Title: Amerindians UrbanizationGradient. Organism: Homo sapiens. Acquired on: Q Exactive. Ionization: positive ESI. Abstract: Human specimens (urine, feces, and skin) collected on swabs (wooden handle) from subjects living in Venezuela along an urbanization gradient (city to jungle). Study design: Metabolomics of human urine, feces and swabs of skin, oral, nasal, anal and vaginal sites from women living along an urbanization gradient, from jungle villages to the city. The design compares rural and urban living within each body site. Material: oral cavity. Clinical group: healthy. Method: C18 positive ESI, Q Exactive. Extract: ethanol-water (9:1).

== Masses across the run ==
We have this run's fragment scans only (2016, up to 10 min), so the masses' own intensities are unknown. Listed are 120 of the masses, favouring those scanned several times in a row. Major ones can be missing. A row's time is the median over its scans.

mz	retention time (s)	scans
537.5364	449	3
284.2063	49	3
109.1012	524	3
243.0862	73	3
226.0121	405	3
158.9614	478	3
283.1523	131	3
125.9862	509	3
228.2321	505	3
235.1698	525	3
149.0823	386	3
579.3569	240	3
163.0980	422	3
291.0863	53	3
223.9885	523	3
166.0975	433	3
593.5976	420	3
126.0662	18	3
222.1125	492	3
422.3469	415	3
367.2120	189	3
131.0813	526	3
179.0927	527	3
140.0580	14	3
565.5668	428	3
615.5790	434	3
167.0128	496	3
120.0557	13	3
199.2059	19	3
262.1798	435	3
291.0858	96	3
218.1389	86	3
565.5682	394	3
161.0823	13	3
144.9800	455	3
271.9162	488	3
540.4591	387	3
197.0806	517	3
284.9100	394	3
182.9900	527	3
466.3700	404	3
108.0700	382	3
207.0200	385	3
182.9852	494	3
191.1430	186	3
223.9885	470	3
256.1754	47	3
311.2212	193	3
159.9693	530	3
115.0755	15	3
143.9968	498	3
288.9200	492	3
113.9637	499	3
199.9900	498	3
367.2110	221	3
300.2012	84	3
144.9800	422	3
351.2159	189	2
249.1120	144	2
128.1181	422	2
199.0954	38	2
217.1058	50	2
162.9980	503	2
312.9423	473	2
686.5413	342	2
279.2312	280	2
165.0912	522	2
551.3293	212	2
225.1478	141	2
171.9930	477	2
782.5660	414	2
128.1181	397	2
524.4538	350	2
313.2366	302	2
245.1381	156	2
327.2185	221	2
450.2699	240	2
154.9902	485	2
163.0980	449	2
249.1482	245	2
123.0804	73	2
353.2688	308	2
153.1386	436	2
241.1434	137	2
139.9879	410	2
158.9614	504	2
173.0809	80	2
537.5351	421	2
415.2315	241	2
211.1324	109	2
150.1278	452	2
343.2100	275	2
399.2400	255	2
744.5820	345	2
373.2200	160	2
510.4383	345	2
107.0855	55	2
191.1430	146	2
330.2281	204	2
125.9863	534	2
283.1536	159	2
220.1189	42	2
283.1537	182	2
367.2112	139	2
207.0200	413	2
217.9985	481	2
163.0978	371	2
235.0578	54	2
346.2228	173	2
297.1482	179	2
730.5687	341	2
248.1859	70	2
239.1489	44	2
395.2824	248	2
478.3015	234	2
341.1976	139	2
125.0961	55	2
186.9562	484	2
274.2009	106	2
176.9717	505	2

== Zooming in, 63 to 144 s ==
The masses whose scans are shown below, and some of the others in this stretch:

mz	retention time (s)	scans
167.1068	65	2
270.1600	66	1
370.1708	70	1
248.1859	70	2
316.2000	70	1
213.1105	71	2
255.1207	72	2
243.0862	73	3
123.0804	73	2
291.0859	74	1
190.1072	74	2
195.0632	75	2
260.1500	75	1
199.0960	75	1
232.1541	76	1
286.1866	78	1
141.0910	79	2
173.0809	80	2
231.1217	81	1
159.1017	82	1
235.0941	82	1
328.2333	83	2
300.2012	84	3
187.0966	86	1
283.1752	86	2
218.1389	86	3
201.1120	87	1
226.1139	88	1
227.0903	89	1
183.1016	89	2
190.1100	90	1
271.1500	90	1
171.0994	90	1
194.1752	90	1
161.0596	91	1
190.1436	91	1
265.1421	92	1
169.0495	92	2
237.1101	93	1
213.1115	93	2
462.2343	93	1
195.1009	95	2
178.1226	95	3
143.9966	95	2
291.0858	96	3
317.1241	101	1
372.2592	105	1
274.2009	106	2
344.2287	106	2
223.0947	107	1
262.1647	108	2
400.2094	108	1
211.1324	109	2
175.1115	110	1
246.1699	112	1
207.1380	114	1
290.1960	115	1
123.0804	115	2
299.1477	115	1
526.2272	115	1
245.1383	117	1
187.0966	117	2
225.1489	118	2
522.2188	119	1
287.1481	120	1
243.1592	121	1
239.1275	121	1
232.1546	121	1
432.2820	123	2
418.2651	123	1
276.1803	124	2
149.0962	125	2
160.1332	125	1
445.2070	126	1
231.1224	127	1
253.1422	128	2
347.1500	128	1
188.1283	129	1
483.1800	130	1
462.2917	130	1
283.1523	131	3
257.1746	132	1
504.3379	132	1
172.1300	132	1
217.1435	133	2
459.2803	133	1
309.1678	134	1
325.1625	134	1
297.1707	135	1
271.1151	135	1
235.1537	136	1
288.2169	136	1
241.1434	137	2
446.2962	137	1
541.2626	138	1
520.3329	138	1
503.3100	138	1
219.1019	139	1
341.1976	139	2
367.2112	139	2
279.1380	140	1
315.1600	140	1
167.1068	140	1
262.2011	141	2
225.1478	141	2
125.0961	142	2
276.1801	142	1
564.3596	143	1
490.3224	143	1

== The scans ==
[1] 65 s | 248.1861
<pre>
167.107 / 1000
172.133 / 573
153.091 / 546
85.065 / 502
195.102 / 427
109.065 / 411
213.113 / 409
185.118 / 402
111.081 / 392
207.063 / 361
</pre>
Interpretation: Ion formula probably C12H26NO4+.
Peak assignments: m/z 185.118 C10H17O3+ | m/z 172.133 C9H18NO2+ (loss of C3H8O2) | m/z 167.107 C10H15O2+ | m/z 153.091 C9H13O2+ | m/z 111.081 C7H11O+ | m/z 109.065 C7H9O+ | m/z 85.065 C5H9O+

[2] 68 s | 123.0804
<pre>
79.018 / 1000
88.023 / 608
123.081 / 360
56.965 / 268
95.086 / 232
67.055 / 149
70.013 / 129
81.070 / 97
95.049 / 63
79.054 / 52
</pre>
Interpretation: Ion C8H11O+, likely [M+H]+ of C8H10O; structure open.
Peak assignments: m/z 95.086 C7H11+ (loss of CO) | m/z 95.049 C6H7O+ (loss of C2H4) | m/z 81.070 C6H9+ (loss of C2H2O) | m/z 79.054 C6H7+ (loss of C2H4O) | m/z 79.018 C5H3O+ (loss of C3H8) | m/z 67.055 C5H7+ (loss of C3H4O)

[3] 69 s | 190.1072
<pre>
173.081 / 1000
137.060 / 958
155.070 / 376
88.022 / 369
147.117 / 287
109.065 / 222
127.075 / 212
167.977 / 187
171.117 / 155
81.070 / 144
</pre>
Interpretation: Ion C8H16NO4+, likely [M+NH4]+ of C8H12O4; structure open.
Peak assignments: m/z 173.081 C8H13O4+ (loss of NH3) | m/z 155.070 C8H11O3+ (loss of H2O + NH3) | m/z 137.060 C8H9O2+ (loss of 2 H2O + NH3) | m/z 127.075 C7H11O2+ (loss of CH5NO2) | m/z 109.065 C7H9O+ | m/z 81.070 C6H9+

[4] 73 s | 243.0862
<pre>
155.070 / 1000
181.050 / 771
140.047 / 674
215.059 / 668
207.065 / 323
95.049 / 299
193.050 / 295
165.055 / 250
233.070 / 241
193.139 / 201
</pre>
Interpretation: Ion C11H15O6+, likely [M+H]+ of C11H14O6; structure open.
Possible structures for C11H14O6 [M+H]+ (probability): 2,3-dihydroxy-1-(4-hydroxy-3,5-dimethoxyphenyl)propan-1-one, COc1cc(C(=O)C(O)CO)cc(OC)c1O: 0.48 | methyl 2-hydroxy-2-(4-hydroxy-3,5-dimethoxyphenyl)acetate, COC(=O)C(O)c1cc(OC)c(O)c(OC)c1: 0.04 | other: 0.48
Peak assignments: m/z 207.065 C11H11O4+ (loss of 2 H2O) | m/z 193.050 C10H9O4+ | m/z 181.050 C9H9O4+ (loss of C2H6O2) | m/z 165.055 C9H9O3+ (loss of C2H6O3) | m/z 155.070 C8H11O3+ (loss of C3H4O3) | m/z 140.047 C7H8O3+• | m/z 95.049 C6H7O+

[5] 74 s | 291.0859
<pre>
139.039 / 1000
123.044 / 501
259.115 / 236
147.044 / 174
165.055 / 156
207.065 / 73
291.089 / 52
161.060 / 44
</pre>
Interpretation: [M+H]+, C15H14O6, c1(O)cc(O)c2c(c1)OC(c1ccc(O)c(O)c1)C(O)C2, epicatechin [level 2] The spectrum does not separate it from 3`,4,4`,5,7-Pentahydroxyflavan (Oc1cc(O)c2c(c1)OC(c1ccc(O)c(O)c1)CC2O).
Peak assignments: m/z 291.089 C15H15O6+ (precursor) | m/z 207.065 C11H11O4+ (loss of C4H4O2) | m/z 165.055 C9H9O3+ | m/z 161.060 C10H9O2+ | m/z 147.044 C9H7O2+ | m/z 139.039 C7H7O3+ | m/z 123.044 C7H7O2+

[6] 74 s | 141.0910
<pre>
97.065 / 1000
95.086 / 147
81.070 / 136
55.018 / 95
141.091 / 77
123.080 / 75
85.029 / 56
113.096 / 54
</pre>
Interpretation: The ion is C8H13O2+.
Peak assignments: m/z 141.091 C8H13O2+ (precursor) | m/z 113.096 C7H13O+ (loss of CO) | m/z 97.065 C6H9O+ (loss of C2H4O) | m/z 95.086 C7H11+ (loss of CH2O2) | m/z 85.029 C4H5O2+ (loss of C4H8) | m/z 81.070 C6H9+ (loss of C2H4O2) | m/z 55.018 C3H3O+ (loss of C5H10O)

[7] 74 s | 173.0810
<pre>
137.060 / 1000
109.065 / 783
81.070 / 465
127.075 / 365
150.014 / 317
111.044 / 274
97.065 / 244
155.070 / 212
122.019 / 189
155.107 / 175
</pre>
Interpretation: The ion is C8H13O4+.
Peak assignments: m/z 155.070 C8H11O3+ (loss of H2O) | m/z 137.060 C8H9O2+ (loss of 2 H2O) | m/z 127.075 C7H11O2+ (loss of CH2O2) | m/z 111.044 C6H7O2+ (loss of C2H6O2) | m/z 109.065 C7H9O+ (loss of CH2O2 + H2O) | m/z 97.065 C6H9O+ (loss of C2H4O3) | m/z 81.070 C6H9+ (loss of C2H4O4)

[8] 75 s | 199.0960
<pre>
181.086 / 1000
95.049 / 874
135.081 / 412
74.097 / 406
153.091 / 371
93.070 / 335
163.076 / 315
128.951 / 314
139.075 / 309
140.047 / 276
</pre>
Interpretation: Ion C10H15O4+, likely [M+H]+ of C10H14O4; structure open.
Peak assignments: m/z 181.086 C10H13O3+ (loss of H2O) | m/z 163.076 C10H11O2+ (loss of 2 H2O) | m/z 153.091 C9H13O2+ (loss of CH2O2) | m/z 140.047 C7H8O3+• | m/z 139.075 C8H11O2+ (loss of C2H4O2) | m/z 95.049 C6H7O+ | m/z 93.070 C7H9+

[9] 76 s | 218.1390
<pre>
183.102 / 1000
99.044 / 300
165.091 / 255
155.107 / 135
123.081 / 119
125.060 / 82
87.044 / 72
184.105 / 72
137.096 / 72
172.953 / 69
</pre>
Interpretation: Ion C10H20NO4+, likely [M+NH4]+ of C10H16O4; structure open.
Possible structures for C10H16O4 [M+NH4]+ (probability): 6,9-dioxo-decanoic acid, CC(=O)CCC(=O)CCCCC(=O)O: 0.17 | other: 0.83
Peak assignments: m/z 183.102 C10H15O3+ (loss of H2O + NH3) | m/z 165.091 C10H13O2+ (loss of 2 H2O + NH3) | m/z 155.107 C9H15O2+ (loss of CH5NO2) | m/z 137.096 C9H13O+ | m/z 125.060 C7H9O2+ | m/z 99.044 C5H7O2+ | m/z 87.044 C4H7O2+

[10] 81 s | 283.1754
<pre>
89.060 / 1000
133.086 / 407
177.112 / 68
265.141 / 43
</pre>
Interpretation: Putatively Hexaethylene glycol (C12H26O7, [M+H]+): OCCOCCOCCOCCOCCOCCO.
Peak assignments: m/z 177.112 C8H17O4+ from *CCOCCOCCOCCO | m/z 133.086 C6H13O3+ from *CCOCCOCCO | m/z 89.060 C4H9O2+ from *CCOCCO

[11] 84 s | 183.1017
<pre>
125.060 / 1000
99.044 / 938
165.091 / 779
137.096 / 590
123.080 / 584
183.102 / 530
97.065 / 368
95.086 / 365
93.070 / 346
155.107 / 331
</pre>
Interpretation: The ion is C10H15O3+.
Peak assignments: m/z 183.102 C10H15O3+ (precursor) | m/z 165.091 C10H13O2+ (loss of H2O) | m/z 155.107 C9H15O2+ (loss of CO) | m/z 137.096 C9H13O+ (loss of CH2O2) | m/z 125.060 C7H9O2+ (loss of C3H6O) | m/z 99.044 C5H7O2+ (loss of C5H8O) | m/z 97.065 C6H9O+ (loss of C4H6O2) | m/z 95.086 C7H11+ (loss of C3H4O3) | m/z 93.070 C7H9+ (loss of C3H6O3)

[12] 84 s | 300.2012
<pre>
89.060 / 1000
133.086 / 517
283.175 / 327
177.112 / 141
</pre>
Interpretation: Appears at about the same time as scan 10, and the two masses fit one molecule, C12H26O7, as [M+H]+ there and [M+NH4]+ here. C12H26O7, seen as [M+NH4]+; assigned to Hexaethylene glycol, OCCOCCOCCOCCOCCOCCO. Likely class: Organooxygen compounds.
Possible structures for C12H26O7 [M+NH4]+ (probability): Hexaethylene glycol, OCCOCCOCCOCCOCCOCCO: 0.95 | other: 0.05
Peak assignments: m/z 283.175 C12H27O7+ (loss of NH3) | m/z 133.086 C6H13O3+ from *CCOCCOCCO | m/z 89.060 C4H9O2+ from *CCOCCO

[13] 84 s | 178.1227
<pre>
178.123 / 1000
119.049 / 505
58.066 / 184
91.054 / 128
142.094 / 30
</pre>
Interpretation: The ion is C11H16NO+.
Possible structures for C11H16NO [M]+ (probability): (2-formylphenyl)methyl-trimethylazanium, C[N+](C)(C)Cc1ccccc1C=O: 0.16 | trimethyl(phenacyl)azanium, C[N+](C)(C)CC(=O)c1ccccc1: 0.09 | (3-formylphenyl)methyl-trimethylazanium, C[N+](C)(C)Cc1cccc(C=O)c1: 0.06 | other: 0.69
Peak assignments: m/z 178.123 C11H16NO+ (precursor) | m/z 119.049 C8H7O+ (loss of C3H9N) | m/z 91.054 C7H7+ (loss of C4H9NO) | m/z 58.066 C3H8N+

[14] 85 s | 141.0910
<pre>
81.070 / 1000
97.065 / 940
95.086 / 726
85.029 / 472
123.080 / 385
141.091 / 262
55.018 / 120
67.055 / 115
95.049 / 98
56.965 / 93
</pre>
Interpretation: The ion is C8H13O2+.
Peak assignments: m/z 141.091 C8H13O2+ (precursor) | m/z 97.065 C6H9O+ (loss of C2H4O) | m/z 95.086 C7H11+ (loss of CH2O2) | m/z 95.049 C6H7O+ (loss of C2H6O) | m/z 85.029 C4H5O2+ (loss of C4H8) | m/z 81.070 C6H9+ (loss of C2H4O2) | m/z 67.055 C5H7+ (loss of C3H6O2) | m/z 55.018 C3H3O+ (loss of C5H10O)

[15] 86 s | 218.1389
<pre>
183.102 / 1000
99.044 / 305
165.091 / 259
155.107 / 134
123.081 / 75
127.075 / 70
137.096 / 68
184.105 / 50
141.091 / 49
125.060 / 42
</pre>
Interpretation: Ion C10H20NO4+, likely [M+NH4]+ of C10H16O4; structure open.
Possible structures for C10H16O4 [M+NH4]+ (probability): 6,9-dioxo-decanoic acid, CC(=O)CCC(=O)CCCCC(=O)O: 0.18 | other: 0.82
Peak assignments: m/z 183.102 C10H15O3+ (loss of H2O + NH3) | m/z 165.091 C10H13O2+ (loss of 2 H2O + NH3) | m/z 155.107 C9H15O2+ (loss of CH5NO2) | m/z 141.091 C8H13O2+ (loss of C2H7NO2) | m/z 137.096 C9H13O+ | m/z 127.075 C7H11O2+ (loss of C3H9NO2) | m/z 125.060 C7H9O2+ | m/z 99.044 C5H7O2+

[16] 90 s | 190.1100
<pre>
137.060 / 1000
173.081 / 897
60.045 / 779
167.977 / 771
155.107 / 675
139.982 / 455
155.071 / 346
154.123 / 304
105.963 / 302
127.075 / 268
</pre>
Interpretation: Not annotated.

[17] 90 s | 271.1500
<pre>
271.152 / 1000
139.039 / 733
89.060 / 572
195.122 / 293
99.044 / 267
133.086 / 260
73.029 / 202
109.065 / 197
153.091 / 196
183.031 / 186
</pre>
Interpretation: Ion formula probably C12H24NaO5+. This scan alone may not settle the call.
Peak assignments: m/z 271.152 C12H24NaO5+ (precursor) | m/z 195.122 C8H19O5+ (loss of C4H5Na) | m/z 153.091 C9H13O2+ | m/z 133.086 C6H13O3+ | m/z 109.065 C7H9O+ | m/z 99.044 C5H7O2+ | m/z 89.060 C4H9O2+ | m/z 73.029 C3H5O2+

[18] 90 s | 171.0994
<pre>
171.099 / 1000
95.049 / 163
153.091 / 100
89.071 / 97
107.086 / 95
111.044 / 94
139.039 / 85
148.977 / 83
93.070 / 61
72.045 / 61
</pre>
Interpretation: Ion formula probably C7H16NaO3+. This ion alone may not settle the call.

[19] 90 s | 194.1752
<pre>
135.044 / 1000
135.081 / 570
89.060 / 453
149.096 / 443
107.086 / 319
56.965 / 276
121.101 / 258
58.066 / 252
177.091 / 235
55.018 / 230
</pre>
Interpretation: Ion formula probably C9H24NO3+. The call may need more than this one scan. Much of the strong signal is not assigned to this ion.

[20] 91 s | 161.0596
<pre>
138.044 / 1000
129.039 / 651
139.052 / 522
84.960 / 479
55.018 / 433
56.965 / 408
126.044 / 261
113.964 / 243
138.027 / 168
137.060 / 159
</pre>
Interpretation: Small ions: 55.018 C3H3O+.

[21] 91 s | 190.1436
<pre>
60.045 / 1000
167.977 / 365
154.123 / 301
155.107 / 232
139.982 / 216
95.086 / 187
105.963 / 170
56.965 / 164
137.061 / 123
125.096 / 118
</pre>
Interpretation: Ion C9H20NO3+, likely [M+H]+ of C9H19NO3; structure open.
Peak assignments: m/z 155.107 C9H15O2+ (loss of H2O + NH3) | m/z 154.123 C9H16NO+ (loss of 2 H2O) | m/z 95.086 C7H11+ | m/z 60.045 C2H6NO+

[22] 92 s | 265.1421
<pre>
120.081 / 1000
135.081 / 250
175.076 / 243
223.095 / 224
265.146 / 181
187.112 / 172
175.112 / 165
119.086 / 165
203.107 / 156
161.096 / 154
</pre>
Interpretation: Neutral losses: C3H6 to 223.095. Small ions: 120.081 C8H10N+, 119.086 C9H11+. Commonly read as 120.081 (phenylalanine immonium), though other structures fit.

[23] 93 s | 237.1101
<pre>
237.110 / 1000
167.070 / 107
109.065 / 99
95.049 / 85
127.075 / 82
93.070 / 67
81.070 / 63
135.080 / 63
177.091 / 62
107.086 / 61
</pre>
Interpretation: Small ions: 109.065 C7H9O+, 107.086 C8H11+, 95.049 C6H7O+, 93.070 C7H9+, 81.070 C6H9+.

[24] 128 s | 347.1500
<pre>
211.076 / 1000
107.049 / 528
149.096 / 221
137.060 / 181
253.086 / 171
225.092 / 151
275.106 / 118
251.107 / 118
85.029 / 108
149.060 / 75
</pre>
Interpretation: Tentatively Oc1ccc2cc1-c1cc(ccc1O)CC(O)C(O)CC(O)C(O)C2 or a related isomer (C19H22O6, [M+H]+).
Possible structures for C19H22O6 [M+H]+ (probability): Oc1ccc2cc1-c1cc(ccc1O)CC(O)C(O)CC(O)C(O)C2: 0.35 | Oc1ccc2cc1-c1cc(ccc1O)CC(O)C(O)C(O)CC(O)C2: 0.10 | other: 0.55
Peak assignments: m/z 275.106 C19H15O2+ | m/z 253.086 C16H13O3+ | m/z 251.107 C17H15O2+ | m/z 225.092 C15H13O2+ | m/z 211.076 C14H11O2+ | m/z 149.096 C10H13O+ | m/z 149.060 C9H9O2+ | m/z 137.060 C8H9O2+ | m/z 107.049 C7H7O+ | m/z 85.029 C4H5O2+

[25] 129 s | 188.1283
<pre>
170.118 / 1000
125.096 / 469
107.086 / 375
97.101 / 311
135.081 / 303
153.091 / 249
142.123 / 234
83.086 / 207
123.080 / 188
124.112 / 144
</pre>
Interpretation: Tentatively 9-amino-9-oxononanoic acid, NC(=O)CCCCCCCC(=O)O (C9H17NO3, [M+H]+). Likely class: Fatty Acyls.
Possible structures for C9H17NO3 [M+H]+ (probability): 9-amino-9-oxononanoic acid, NC(=O)CCCCCCCC(=O)O: 0.50 | 8-amino-7-oxononanoic acid, CC(N)C(=O)CCCCCC(=O)O: 0.07 | 8-amino-2-methyl-8-oxooctanoic acid, CC(CCCCCC(N)=O)C(=O)O: 0.05 | other: 0.38
Peak assignments: m/z 170.118 C9H16NO2+ (loss of H2O) | m/z 153.091 C9H13O2+ (loss of H2O + NH3) | m/z 142.123 C8H16NO+ (loss of CH2O2) | m/z 124.112 C8H14N+ (loss of CH2O2 + H2O) | m/z 107.086 C8H11+ | m/z 97.101 C7H13+ (loss of C2H5NO3) | m/z 83.086 C6H11+

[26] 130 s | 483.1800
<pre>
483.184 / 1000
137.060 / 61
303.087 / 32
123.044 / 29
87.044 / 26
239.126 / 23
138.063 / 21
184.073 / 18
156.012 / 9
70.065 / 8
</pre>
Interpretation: Small ions: 87.044 C4H7O2+, 70.065 C4H8N+.

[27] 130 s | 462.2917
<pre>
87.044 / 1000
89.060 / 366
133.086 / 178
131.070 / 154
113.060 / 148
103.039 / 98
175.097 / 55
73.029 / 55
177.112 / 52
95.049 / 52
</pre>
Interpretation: Ion C19H44NO11+, likely [M+NH4]+ of C19H40O11; structure open.
Possible structures for C19H40O11 [M+NH4]+ (probability): COC(O)COCCOCCOCCOCCOCCOCCOCCOCCO: 0.18 | OCCOCCOCCOCCOCCOCCOCCOCCOCCOCO: 0.05 | other: 0.77
Peak assignments: m/z 177.112 C8H17O4+ | m/z 175.097 C8H15O4+ | m/z 133.086 C6H13O3+ | m/z 131.070 C6H11O3+ | m/z 113.060 C6H9O2+ | m/z 103.039 C4H7O3+ | m/z 95.049 C6H7O+ | m/z 89.060 C4H9O2+ | m/z 87.044 C4H7O2+ | m/z 73.029 C3H5O2+

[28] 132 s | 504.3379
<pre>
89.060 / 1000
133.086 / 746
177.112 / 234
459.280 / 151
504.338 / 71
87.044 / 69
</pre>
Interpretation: Tentatively CCOCCOCCOCCOCCOCCOCCOCCOCCOCCOCCO (C22H46O11, [M+NH4]+). Likely class: Organooxygen compounds.
Possible structures for C22H46O11 [M+NH4]+ (probability): CCOCCOCCOCCOCCOCCOCCOCCOCCOCCOCCO: 0.64 | OCCOCCOCCOCCOCCCCOCCOCCOCCOCCOCCO: 0.03 | other: 0.33
Peak assignments: m/z 504.338 C22H50NO11+ (precursor) | m/z 459.280 C20H43O11+ (loss of C2H7N) | m/z 177.112 C8H17O4+ | m/z 133.086 C6H13O3+ | m/z 89.060 C4H9O2+ | m/z 87.044 C4H7O2+

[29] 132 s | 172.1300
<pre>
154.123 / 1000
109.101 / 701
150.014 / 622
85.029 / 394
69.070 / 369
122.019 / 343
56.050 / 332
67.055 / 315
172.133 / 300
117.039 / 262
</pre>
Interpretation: Unknown.

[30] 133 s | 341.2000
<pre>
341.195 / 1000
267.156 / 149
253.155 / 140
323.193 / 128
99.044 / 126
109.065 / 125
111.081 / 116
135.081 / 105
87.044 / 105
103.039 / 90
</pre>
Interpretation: Small ions: 103.039 C4H7O3+, 99.044 C5H7O2+, 87.044 C4H7O2+.

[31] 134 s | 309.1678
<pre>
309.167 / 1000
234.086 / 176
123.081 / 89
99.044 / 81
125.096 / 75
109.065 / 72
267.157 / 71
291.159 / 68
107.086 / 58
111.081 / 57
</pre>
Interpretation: Ion formula probably C15H26NaO5+.
Peak assignments: m/z 309.167 C15H26NaO5+ (precursor) | m/z 267.157 C13H24NaO4+ (loss of C2H2O) | m/z 111.081 C7H11O+ | m/z 109.065 C7H9O+ | m/z 107.086 C8H11+ | m/z 99.044 C5H7O2+

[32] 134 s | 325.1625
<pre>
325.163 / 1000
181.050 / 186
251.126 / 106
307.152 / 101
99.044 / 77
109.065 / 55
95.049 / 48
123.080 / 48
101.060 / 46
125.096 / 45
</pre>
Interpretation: Ion C15H26NaO6+, likely [M+Na]+ of C15H26O6; structure open.
Peak assignments: m/z 325.163 C15H26NaO6+ (precursor) | m/z 307.152 C15H24NaO5+ (loss of H2O) | m/z 251.126 C12H20NaO4+ (loss of C3H6O2) | m/z 109.065 C7H9O+ | m/z 101.060 C5H9O2+ | m/z 99.044 C5H7O2+ | m/z 95.049 C6H7O+

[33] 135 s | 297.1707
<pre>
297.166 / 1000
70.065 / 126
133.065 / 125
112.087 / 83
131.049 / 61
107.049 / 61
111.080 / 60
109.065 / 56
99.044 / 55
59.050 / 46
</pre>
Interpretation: Ranked ion formulas (unconfirmed): C17H21N4O+, score 0.32. Small ions: 112.087 C5H10N3+, 109.065 C7H9O+, 107.049 C7H7O+, 99.044 C5H7O2+, 70.065 C4H8N+, 59.050 C3H7O+. Commonly read as 70.065 (proline immonium), though other structures fit.

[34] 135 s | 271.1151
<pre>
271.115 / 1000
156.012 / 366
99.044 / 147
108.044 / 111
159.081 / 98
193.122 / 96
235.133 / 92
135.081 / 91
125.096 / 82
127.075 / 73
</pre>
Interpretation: Ion formula probably C11H20NaO6+. This ion alone may not settle the call.
Peak assignments: m/z 271.115 C11H20NaO6+ (precursor) | m/z 127.075 C7H11O2+ | m/z 99.044 C5H7O2+

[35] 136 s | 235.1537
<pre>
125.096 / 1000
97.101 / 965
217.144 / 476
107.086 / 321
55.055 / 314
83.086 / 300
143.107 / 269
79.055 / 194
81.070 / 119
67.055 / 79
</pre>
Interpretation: A weak lead: MG 8:0;O, C11H22O5, [M+H]+.
Peak assignments: m/z 217.144 C11H21O4+ (loss of H2O) | m/z 143.107 C8H15O2+ (loss of C3H8O3) | m/z 107.086 C8H11+ | m/z 97.101 C7H13+ | m/z 83.086 C6H11+ | m/z 81.070 C6H9+ | m/z 79.055 C6H7+ | m/z 67.055 C5H7+ | m/z 55.055 C4H7+

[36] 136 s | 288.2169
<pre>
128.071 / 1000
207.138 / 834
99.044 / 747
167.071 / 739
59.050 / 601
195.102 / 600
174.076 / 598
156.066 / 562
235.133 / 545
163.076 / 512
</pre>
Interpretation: Ion formula probably C15H30NO4+.
Peak assignments: m/z 207.138 C13H19O2+ | m/z 174.076 C7H12NO4+ | m/z 156.066 C7H10NO3+ | m/z 99.044 C5H7O2+ | m/z 59.050 C3H7O+

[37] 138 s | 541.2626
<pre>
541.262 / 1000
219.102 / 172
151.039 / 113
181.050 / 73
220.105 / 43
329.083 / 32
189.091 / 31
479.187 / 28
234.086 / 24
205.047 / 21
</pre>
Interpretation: [M+K]+ of C22H46O12, probably undecaethylene glycol, OCCOCCOCCOCCOCCOCCOCCOCCOCCOCCOCCO. Likely class: Organooxygen compounds. This ion alone may not settle the call.
Peak assignments: m/z 541.262 C22H46KO12+ (precursor) | m/z 479.187 C19H36KO11+ | m/z 219.102 C13H15O3+ | m/z 205.047 C6H14KO5+ | m/z 189.091 C12H13O2+ | m/z 181.050 C9H9O4+ | m/z 151.039 C8H7O3+

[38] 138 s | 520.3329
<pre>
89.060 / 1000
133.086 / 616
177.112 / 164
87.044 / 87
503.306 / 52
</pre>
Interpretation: Comes out with scan 37, and together they fit one molecule, C22H46O12, as [M+K]+ there and [M+NH4]+ here. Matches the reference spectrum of undecaethylene glycol. Formula C22H46O12, ion [M+NH4]+, structure OCCOCCOCCOCCOCCOCCOCCOCCOCCOCCOCCO. Belongs to Organic oxygen compounds > Organooxygen compounds.
Peak assignments: m/z 503.306 C22H47O12+ (loss of NH3) | m/z 177.112 C8H17O4+ from *CCOCCOCCOCCO | m/z 133.086 C6H13O3+ from *CCOCCOCCO | m/z 89.060 C4H9O2+ from *CCOCCO | m/z 87.044 C4H7O2+

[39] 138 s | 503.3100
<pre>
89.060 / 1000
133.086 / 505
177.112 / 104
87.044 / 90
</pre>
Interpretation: Ranked ion formulas (unconfirmed): C28H43N2O6+, score 0.13. Small ions: 89.060 C4H9O2+, 87.044 C4H7O2+. Commonly read as 89.060 (polyethylene glycol unit), though other structures fit.

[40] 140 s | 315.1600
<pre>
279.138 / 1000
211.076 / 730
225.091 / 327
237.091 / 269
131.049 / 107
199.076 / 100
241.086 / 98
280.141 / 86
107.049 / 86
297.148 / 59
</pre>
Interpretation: Ion C19H23O4+, likely [M+H]+ of C19H22O4; structure open.
Possible structures for C19H22O4 [M+H]+ (probability): Oc1ccc2cc1Oc1ccc(cc1)CCC(O)CC(O)CC2: 0.18 | Oc1ccc2cc1Oc1ccc(cc1)CCCCC(O)C(O)C2 (in silico): 0.05 | other: 0.77
Peak assignments: m/z 297.148 C19H21O3+ (loss of H2O) | m/z 279.138 C19H19O2+ (loss of 2 H2O) | m/z 241.086 C15H13O3+ (loss of C4H10O) | m/z 237.091 C16H13O2+ | m/z 225.091 C15H13O2+ (loss of C4H10O2) | m/z 211.076 C14H11O2+ | m/z 199.076 C13H11O2+ | m/z 131.049 C9H7O+ | m/z 107.049 C7H7O+

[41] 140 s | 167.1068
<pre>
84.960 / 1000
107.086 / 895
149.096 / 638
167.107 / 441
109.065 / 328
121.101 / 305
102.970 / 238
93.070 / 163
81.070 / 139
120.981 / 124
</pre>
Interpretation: The ion is C10H15O2+.
Peak assignments: m/z 167.107 C10H15O2+ (precursor) | m/z 149.096 C10H13O+ (loss of H2O) | m/z 109.065 C7H9O+ (loss of C3H6O) | m/z 107.086 C8H11+ (loss of C2H4O2) | m/z 93.070 C7H9+ (loss of C3H6O2) | m/z 81.070 C6H9+ (loss of C4H6O2)

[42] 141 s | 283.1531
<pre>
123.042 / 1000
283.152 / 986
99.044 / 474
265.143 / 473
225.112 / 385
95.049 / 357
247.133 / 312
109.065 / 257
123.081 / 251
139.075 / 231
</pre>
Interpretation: Neutral losses: H2O to 265.143, 2 H2O to 247.133. Small ions: 109.065 C7H9O+, 99.044 C5H7O2+, 95.049 C6H7O+.

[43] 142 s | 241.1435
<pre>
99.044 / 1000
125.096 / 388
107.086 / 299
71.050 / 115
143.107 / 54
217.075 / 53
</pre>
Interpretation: Ion C13H21O4+, likely [M+H]+ of C13H20O4; structure open.
Possible structures for C13H20O4 [M+H]+ (probability): 6,6-dimethylundecane-2,5,7,10-tetrone, CC(=O)CCC(=O)C(C)(C)C(=O)CCC(C)=O (in silico): 0.13 | tridecane-2,5,9,12-tetrone, CC(=O)CCC(=O)CCCC(=O)CCC(C)=O: 0.08 | CC12CCC3(OO1)C(C)(C)CCC(=O)C3(C)O2: 0.03 | other: 0.76
Peak assignments: m/z 143.107 C8H15O2+ (loss of C5H6O2) | m/z 107.086 C8H11+ | m/z 99.044 C5H7O2+ | m/z 71.050 C4H7O+

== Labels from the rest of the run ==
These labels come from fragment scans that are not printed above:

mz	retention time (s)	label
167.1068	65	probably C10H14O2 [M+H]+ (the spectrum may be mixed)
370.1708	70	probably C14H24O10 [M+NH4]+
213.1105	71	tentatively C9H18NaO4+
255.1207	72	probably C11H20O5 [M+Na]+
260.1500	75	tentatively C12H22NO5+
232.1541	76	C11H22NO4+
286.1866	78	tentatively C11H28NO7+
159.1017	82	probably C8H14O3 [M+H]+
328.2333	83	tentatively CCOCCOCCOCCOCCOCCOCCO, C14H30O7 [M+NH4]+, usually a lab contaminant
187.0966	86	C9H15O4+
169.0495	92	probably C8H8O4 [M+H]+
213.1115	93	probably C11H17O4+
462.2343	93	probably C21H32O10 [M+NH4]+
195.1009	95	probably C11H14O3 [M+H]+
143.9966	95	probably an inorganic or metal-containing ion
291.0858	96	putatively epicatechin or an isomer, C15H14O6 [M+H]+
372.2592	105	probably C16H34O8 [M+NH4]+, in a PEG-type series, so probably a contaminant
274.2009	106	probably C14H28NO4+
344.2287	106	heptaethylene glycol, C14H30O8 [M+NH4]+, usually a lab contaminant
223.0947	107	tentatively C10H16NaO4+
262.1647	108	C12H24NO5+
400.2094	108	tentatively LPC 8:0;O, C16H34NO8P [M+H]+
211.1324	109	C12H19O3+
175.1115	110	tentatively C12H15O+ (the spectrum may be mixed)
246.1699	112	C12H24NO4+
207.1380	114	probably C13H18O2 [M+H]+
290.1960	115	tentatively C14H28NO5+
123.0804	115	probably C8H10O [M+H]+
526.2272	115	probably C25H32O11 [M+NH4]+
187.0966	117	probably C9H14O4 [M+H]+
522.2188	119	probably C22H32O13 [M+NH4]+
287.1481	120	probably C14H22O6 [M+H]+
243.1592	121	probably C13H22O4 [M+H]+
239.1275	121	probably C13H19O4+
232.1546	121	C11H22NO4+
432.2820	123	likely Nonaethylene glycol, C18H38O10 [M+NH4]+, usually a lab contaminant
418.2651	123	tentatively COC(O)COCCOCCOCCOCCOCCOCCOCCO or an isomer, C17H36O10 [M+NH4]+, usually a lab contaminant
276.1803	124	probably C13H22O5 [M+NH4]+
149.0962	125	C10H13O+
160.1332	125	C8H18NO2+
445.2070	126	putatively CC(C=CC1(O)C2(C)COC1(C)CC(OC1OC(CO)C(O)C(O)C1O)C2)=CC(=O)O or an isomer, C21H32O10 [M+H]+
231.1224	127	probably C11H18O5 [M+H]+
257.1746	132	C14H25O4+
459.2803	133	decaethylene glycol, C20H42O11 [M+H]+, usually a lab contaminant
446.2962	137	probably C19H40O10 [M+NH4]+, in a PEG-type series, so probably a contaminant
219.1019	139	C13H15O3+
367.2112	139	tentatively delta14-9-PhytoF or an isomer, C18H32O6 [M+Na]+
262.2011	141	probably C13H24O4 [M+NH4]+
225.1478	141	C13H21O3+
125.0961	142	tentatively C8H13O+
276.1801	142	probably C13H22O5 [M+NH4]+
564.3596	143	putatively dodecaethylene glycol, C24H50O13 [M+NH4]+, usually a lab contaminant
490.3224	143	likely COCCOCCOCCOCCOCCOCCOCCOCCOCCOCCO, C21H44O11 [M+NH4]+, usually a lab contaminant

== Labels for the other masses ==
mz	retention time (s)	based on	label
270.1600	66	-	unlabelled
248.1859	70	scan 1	tentatively C12H26NO4+
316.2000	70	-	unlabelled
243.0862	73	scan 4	probably C11H14O6 [M+H]+
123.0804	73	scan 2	probably C8H10O [M+H]+
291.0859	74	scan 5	putatively epicatechin or an isomer, C15H14O6 [M+H]+
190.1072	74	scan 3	probably C8H12O4 [M+NH4]+
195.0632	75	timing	probably [M+Na]+ of the molecule that gives 190.1072 (C8H12O4)
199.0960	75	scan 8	probably C10H14O4 [M+H]+
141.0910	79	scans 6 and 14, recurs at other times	C8H13O2+ (perhaps background, or a peak's tail)
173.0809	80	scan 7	C8H13O4+
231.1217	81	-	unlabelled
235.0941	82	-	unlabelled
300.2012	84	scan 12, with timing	probably [M+NH4]+ of the molecule that gives 283.1752 (putatively Hexaethylene glycol), usually a lab contaminant
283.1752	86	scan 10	putatively Hexaethylene glycol, C12H26O7 [M+H]+, usually a lab contaminant
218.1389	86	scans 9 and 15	probably C10H16O4 [M+NH4]+
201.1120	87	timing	probably [M+H]+ of the molecule that gives 218.1389 (C10H16O4)
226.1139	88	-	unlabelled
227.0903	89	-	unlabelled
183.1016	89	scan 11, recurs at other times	C10H15O3+ (perhaps background, or a peak's tail)
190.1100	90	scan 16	unlabelled
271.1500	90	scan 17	tentatively C12H24NaO5+
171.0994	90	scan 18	tentatively C7H16NaO3+
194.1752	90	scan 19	tentatively C9H24NO3+ (the spectrum may be mixed)
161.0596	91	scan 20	unlabelled
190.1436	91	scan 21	probably C9H19NO3 [M+H]+
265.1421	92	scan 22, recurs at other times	unlabelled (perhaps background, or a peak's tail)
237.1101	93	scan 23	unlabelled
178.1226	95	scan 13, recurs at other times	C11H16NO+ (perhaps background, or a peak's tail)
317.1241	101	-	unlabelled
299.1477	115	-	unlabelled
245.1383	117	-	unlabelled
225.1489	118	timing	probably [M+H-H2O]+ of the molecule that gives 243.1592 (C13H22O4)
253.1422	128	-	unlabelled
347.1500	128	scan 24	tentatively Oc1ccc2cc1-c1cc(ccc1O)CC(O)C(O)CC(O)C(O)C2 or an isomer, C19H22O6 [M+H]+
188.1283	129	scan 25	tentatively 9-amino-9-oxononanoic acid, C9H17NO3 [M+H]+
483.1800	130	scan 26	unlabelled
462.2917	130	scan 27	probably C19H40O11 [M+NH4]+
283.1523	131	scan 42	unlabelled
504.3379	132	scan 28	tentatively CCOCCOCCOCCOCCOCCOCCOCCOCCOCCOCCO, C22H46O11 [M+NH4]+, usually a lab contaminant
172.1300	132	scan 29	unlabelled
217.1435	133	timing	probably [M+H-H2O]+ of the molecule that gives 235.1537 (tentatively MG 8:0;O)
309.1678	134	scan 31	tentatively C15H26NaO5+
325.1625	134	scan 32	probably C15H26O6 [M+Na]+
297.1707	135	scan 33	unlabelled
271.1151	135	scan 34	tentatively C11H20NaO6+
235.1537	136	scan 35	tentatively MG 8:0;O, C11H22O5 [M+H]+
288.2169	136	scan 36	tentatively C15H30NO4+
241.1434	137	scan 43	probably C13H20O4 [M+H]+
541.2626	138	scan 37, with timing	probably [M+K]+ of the molecule that gives 520.3329 (putatively undecaethylene glycol), usually a lab contaminant
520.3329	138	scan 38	putatively undecaethylene glycol, C22H46O12 [M+NH4]+, usually a lab contaminant
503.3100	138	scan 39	unlabelled
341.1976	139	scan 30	unlabelled
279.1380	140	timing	probably [M+H-2H2O]+ of the molecule that gives 315.1600 (C19H22O4)
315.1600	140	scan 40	probably C19H22O4 [M+H]+
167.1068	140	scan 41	C10H15O2+

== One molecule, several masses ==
- At 74 s, 2 masses probably come from one molecule, C8H12O4: 190.1072 [M+NH4]+ and 195.0632 [M+Na]+.
- At 86 s, 2 masses probably come from one molecule, putatively Hexaethylene glycol (C12H26O7), usually a lab contaminant: 283.1752 [M+H]+ and 300.2012 [M+NH4]+.
- At 86 s, 2 masses probably come from one molecule, C10H16O4: 218.1389 [M+NH4]+ and 201.1120 [M+H]+.
- At 121 s, 2 masses probably come from one molecule, C13H22O4: 243.1592 [M+H]+ and 225.1489 [M+H-H2O]+.
- At 136 s, 2 masses probably come from one molecule, tentatively MG 8:0;O (C11H22O5): 235.1537 [M+H]+ and 217.1435 [M+H-H2O]+.
- At 138 s, 2 masses probably come from one molecule, putatively undecaethylene glycol (C22H46O12), usually a lab contaminant: 520.3329 [M+NH4]+ and 541.2626 [M+K]+.
- At 140 s, 2 masses probably come from one molecule, C19H22O4: 315.1600 [M+H]+ and 279.1380 [M+H-2H2O]+.